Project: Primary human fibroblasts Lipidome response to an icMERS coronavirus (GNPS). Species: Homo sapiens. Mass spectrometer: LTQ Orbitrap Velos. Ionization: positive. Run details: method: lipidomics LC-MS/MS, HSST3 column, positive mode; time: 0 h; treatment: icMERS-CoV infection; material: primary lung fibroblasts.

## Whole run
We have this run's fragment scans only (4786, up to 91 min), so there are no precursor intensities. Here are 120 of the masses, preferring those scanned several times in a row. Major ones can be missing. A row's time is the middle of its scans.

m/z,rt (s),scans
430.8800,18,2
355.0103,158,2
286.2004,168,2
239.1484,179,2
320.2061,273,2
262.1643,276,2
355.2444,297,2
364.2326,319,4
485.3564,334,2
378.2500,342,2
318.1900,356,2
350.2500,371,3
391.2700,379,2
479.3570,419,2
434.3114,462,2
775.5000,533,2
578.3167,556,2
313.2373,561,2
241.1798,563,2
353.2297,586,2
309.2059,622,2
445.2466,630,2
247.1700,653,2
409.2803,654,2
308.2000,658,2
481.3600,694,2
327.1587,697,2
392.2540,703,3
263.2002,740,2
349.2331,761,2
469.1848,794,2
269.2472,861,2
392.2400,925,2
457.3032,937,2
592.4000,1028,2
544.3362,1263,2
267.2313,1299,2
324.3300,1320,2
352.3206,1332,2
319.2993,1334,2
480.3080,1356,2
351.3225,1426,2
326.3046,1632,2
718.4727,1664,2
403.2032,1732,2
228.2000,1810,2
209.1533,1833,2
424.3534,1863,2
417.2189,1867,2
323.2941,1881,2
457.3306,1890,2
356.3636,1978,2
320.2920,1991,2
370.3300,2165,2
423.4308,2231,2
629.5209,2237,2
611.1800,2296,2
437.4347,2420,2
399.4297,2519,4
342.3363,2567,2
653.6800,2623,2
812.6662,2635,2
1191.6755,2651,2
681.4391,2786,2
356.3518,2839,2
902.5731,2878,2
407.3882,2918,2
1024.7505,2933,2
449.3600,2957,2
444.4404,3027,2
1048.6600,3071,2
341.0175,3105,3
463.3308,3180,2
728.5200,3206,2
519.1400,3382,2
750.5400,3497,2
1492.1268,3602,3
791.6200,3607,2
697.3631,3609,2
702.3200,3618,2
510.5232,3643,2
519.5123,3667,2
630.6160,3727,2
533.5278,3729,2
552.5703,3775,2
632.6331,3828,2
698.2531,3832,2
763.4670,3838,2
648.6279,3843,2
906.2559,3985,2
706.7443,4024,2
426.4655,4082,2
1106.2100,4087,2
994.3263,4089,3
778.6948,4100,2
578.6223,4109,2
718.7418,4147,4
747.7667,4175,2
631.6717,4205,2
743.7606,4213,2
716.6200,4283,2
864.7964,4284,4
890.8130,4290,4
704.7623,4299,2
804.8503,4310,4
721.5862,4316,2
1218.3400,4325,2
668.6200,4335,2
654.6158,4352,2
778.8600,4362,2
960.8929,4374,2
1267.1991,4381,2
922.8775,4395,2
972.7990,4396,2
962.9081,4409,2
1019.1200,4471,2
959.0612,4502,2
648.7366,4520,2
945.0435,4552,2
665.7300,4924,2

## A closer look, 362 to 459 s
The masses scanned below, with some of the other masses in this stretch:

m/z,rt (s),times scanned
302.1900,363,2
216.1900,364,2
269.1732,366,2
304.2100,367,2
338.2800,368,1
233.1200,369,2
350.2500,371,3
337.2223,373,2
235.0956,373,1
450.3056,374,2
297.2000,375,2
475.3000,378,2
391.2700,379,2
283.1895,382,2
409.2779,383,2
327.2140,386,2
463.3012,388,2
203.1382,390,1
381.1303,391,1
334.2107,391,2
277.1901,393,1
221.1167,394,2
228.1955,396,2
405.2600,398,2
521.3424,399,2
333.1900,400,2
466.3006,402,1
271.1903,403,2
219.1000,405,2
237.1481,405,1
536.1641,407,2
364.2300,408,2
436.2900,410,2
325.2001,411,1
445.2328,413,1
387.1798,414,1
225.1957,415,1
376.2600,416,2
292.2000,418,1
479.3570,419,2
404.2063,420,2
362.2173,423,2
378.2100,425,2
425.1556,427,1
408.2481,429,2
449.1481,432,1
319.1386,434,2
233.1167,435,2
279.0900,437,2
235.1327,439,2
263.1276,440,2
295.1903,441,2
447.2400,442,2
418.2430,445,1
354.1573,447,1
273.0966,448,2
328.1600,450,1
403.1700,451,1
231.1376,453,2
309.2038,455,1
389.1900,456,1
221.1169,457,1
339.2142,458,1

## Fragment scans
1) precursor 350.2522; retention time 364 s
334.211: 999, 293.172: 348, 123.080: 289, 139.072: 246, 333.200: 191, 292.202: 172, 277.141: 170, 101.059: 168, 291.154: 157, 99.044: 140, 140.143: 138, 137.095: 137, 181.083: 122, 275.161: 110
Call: By mass alone: 140.143 C9H18N+. No formula scored well. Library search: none.

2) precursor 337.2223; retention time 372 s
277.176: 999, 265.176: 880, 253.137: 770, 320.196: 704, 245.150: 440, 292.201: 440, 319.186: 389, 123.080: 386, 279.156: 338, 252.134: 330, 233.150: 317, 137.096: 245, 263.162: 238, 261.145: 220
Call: Neutral losses: NH3 to 320.196, CH3NO to 292.201. No formula scored well. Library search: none.

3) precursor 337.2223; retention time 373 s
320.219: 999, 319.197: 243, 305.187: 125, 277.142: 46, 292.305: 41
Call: Ranked ion formulas (unconfirmed): C17H29N4O3+ 0.18; C16H33O7+ 0.15. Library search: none.

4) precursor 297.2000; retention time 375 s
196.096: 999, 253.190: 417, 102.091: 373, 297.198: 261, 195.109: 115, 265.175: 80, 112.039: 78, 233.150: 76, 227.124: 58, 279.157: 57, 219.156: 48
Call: No formula scored well. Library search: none.

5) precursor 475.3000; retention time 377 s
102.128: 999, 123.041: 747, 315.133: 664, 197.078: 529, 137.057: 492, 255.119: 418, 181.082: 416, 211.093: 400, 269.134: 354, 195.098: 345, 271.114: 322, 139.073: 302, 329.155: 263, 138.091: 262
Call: By mass alone: 102.128 C6H16N+. No formula scored well. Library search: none.

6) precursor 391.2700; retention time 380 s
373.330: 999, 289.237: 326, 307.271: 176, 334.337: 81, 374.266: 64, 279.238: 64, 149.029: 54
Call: Ion formula C21H35N4O3+; adduct and structure open. A better scan would help confirm this. Some main peaks are unassigned, so the spectrum may be mixed.

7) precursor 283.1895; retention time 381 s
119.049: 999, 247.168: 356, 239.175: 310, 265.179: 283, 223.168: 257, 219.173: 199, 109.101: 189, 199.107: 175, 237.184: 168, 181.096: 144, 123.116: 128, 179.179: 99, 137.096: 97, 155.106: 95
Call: Best ion formula, uncertain: C16H27O4+. Estimated probability 0.90.
Fragment ions:
- 265.179 C16H25O3+ (H2O lost)
- 247.168 C16H23O2+ (2 H2O lost)
- 237.184 C15H25O2+ (CH2O2 lost)
- 223.168 C14H23O2+ (C2H4O2 lost)
- 219.173 C15H23O+ (CH2O2 + H2O lost)
- 179.179 C13H23+
- 155.106 C9H15O2+
- 137.096 C9H13O+
- 123.116 C9H15+
- 119.049 C8H7O+
- 109.101 C8H13+

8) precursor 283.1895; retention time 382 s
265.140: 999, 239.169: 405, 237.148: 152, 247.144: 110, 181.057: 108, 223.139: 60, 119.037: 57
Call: Best ion formula, uncertain: C16H27O4+. A better scan would help confirm this. Some main peaks are unassigned, so the spectrum may be mixed.

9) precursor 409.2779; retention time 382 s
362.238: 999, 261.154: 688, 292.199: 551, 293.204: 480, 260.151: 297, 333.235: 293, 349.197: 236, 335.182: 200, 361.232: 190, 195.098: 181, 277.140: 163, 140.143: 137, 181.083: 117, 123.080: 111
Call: Best ion formula, uncertain: C21H37N4O4+. Another ion of the same compound would help confirm this. Estimated probability 0.56.
Fragment ions:
- 292.199 C16H26N3O2+
- 261.154 C10H21N4O4+
- 140.143 C9H18N+
- 123.080 C8H11O+

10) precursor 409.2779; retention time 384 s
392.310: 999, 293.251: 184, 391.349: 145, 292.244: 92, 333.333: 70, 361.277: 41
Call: Best ion formula, uncertain: C21H37N4O4+. Another ion of the same compound would help confirm this. Some main peaks are unassigned, so the spectrum may be mixed.

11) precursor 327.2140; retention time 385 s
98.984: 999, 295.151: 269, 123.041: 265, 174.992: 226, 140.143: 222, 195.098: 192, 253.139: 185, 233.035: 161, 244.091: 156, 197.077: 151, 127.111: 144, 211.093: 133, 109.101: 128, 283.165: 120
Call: By mass alone: 140.143 C9H18N+, 109.101 C8H13+. No formula scored well. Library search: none.

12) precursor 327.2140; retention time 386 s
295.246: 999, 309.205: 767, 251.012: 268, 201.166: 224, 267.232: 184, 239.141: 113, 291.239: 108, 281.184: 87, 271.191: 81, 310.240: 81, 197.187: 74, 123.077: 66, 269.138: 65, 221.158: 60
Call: Neutral losses: H2O to 309.205, HCl to 291.239. No formula scored well. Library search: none.

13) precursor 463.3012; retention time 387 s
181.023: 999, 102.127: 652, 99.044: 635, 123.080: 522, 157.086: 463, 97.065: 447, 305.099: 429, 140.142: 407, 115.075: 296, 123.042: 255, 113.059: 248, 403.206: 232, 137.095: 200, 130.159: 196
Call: By mass alone: 140.142 C9H18N+, 130.159 C8H20N+, 102.127 C6H16N+. No formula scored well. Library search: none.

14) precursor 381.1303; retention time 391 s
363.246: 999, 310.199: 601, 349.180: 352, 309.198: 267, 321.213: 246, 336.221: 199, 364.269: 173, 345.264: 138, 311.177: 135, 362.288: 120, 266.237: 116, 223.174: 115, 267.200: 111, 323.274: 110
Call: Best ion formula, uncertain: C20H22NaO6+. Another ion of the same compound would help confirm this.

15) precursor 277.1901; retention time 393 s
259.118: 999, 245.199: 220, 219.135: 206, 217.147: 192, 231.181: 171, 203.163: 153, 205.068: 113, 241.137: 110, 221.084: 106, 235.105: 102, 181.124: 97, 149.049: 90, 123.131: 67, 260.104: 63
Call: Best ion formula, uncertain: C16H25N2O2+. A better scan would help confirm this.

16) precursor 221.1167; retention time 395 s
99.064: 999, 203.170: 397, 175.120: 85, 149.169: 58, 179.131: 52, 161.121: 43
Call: Ion formula C13H17O3+; adduct and structure open. A better scan would help confirm this. Some main peaks are unassigned, so the spectrum may be mixed.

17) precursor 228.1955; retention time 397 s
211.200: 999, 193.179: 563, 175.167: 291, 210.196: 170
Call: Ion formula C13H26NO2+; adduct and structure open. A better scan would help confirm this. Some main peaks are unassigned, so the spectrum may be mixed.

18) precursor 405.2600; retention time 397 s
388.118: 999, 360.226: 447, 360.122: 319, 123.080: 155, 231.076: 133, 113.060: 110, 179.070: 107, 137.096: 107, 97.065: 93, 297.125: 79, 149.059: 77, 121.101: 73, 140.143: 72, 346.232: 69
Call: By mass alone: 140.143 C9H18N+. No formula scored well. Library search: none.

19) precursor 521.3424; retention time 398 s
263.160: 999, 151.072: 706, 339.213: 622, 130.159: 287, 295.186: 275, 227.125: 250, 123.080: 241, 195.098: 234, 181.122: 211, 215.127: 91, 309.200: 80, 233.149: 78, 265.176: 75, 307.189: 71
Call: By mass alone: 130.159 C8H20N+. Ranked ion formulas (unconfirmed): C25H49N2O9+ 0.24. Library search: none.

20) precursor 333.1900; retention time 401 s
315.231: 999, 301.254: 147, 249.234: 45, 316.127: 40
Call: Ion formula C17H25N4O3+; adduct and structure open. A better scan would help confirm this. Some main peaks are unassigned, so the spectrum may be mixed.

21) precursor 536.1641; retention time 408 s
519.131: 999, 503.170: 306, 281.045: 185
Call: Reads as siloxane background ion. A better scan would help confirm this. Estimated probability 0.93.

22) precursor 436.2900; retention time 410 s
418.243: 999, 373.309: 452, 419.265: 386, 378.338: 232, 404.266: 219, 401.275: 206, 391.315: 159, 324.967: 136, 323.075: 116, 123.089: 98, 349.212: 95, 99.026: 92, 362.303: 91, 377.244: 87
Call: Neutral losses: NH3 to 419.265, CH4O to 404.266. No formula scored well. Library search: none.

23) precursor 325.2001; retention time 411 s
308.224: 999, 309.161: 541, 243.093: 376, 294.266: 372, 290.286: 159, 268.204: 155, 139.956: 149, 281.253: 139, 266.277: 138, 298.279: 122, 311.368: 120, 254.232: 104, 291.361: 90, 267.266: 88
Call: Best ion formula, uncertain: C18H29O5+. A better scan would help confirm this. Some main peaks are unassigned, so the spectrum may be mixed.

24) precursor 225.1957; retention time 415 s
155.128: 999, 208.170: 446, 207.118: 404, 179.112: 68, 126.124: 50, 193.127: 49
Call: Ion formula C13H25N2O+; adduct and structure open. A better scan would help confirm this. Some main peaks are unassigned, so the spectrum may be mixed.

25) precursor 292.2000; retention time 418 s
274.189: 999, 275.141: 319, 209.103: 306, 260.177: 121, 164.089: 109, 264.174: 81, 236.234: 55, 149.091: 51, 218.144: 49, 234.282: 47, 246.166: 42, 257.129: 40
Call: Neutral losses: H2O to 274.189. No formula scored well. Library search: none.

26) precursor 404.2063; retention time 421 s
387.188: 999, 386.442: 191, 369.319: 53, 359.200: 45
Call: Best ion formula, uncertain: C22H31ClN3O2+. A better scan would help confirm this. Some main peaks are unassigned, so the spectrum may be mixed.

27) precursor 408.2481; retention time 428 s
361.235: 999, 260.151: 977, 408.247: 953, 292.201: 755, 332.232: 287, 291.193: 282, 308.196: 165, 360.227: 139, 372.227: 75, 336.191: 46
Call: Best ion formula, uncertain: C21H34N3O5+. Estimated probability 0.51.
Fragment ions:
- 408.247 C21H34N3O5+ precursor
- 372.227 C21H30N3O3+ (2 H2O lost)
- 360.227 C20H30N3O3+ (CH4O2 lost)
- 336.191 C17H26N3O4+ (C4H8O lost)
- 332.232 C19H30N3O2+ (C2H4O3 lost)
- 308.196 C16H26N3O3+
- 292.201 C16H26N3O2+

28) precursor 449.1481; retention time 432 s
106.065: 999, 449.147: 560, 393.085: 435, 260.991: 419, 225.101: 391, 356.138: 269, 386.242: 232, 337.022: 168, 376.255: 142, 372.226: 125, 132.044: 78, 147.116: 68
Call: Neutral losses: C4H8 to 393.085. By mass alone: 106.065 C7H8N+. Ranked ion formulas (unconfirmed): C20H25N4O6S+ 0.13. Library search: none.

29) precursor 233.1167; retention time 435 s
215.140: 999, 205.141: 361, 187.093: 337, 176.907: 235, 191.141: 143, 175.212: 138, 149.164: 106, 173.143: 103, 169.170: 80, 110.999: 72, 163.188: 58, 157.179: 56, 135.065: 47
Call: Ion formula C14H17O3+; adduct and structure open. A better scan would help confirm this. Some main peaks are unassigned, so the spectrum may be mixed.

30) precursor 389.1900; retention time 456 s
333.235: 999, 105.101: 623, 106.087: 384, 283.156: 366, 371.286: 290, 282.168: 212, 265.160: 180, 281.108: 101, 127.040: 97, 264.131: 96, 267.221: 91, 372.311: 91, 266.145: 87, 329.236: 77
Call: By mass alone: 106.087 C4H12NO2+, 105.101 C4H13N2O+. No formula scored well. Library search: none.

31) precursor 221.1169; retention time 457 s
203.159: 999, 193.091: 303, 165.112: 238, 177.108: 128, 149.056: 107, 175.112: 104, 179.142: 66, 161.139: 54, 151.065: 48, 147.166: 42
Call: Best ion formula, uncertain: C13H17O3+. This spectrum alone may not be enough to confirm it. Some main peaks are unassigned, so the spectrum may be mixed.

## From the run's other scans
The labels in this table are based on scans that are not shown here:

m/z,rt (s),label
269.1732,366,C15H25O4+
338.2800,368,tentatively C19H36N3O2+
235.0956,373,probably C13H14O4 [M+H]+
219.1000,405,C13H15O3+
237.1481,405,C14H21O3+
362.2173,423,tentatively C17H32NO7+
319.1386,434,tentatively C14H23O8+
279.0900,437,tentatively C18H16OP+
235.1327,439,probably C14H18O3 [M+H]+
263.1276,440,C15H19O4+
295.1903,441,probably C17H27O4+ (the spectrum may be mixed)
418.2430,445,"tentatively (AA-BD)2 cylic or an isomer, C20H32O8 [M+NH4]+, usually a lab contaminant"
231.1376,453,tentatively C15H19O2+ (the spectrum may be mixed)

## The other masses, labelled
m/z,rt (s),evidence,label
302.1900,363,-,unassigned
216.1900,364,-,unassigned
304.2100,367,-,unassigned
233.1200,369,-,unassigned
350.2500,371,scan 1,unassigned
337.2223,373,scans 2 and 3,unassigned
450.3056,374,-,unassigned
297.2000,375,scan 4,unassigned
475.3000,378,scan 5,unassigned
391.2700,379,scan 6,probably C21H35N4O3+ (the spectrum may be mixed)
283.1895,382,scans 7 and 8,tentatively C16H27O4+
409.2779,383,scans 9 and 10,tentatively C21H37N4O4+
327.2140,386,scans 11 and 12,unassigned
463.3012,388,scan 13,unassigned
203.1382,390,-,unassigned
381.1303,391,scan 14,tentatively C20H22NaO6+
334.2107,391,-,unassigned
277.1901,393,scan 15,tentatively C16H25N2O2+
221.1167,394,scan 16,probably C13H17O3+ (the spectrum may be mixed)
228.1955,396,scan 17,probably C13H26NO2+ (the spectrum may be mixed)
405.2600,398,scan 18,unassigned
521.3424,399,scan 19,unassigned
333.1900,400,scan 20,probably C17H25N4O3+ (the spectrum may be mixed)
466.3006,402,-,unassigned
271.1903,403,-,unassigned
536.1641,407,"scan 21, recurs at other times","probably a siloxane background ion (perhaps background, or a peak's tail)"
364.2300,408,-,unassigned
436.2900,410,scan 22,unassigned
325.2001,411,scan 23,tentatively C18H29O5+ (the spectrum may be mixed)
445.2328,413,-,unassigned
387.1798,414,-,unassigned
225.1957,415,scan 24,probably C13H25N2O+ (the spectrum may be mixed)
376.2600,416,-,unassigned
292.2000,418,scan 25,unassigned
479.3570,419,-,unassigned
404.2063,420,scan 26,tentatively C22H31ClN3O2+ (the spectrum may be mixed)
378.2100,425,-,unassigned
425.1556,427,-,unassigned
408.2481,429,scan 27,tentatively C21H34N3O5+
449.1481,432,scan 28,unassigned
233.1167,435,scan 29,probably C14H17O3+ (the spectrum may be mixed)
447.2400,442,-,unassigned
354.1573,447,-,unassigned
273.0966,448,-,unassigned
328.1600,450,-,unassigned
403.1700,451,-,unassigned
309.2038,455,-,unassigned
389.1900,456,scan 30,unassigned
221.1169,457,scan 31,tentatively C13H17O3+ (the spectrum may be mixed)
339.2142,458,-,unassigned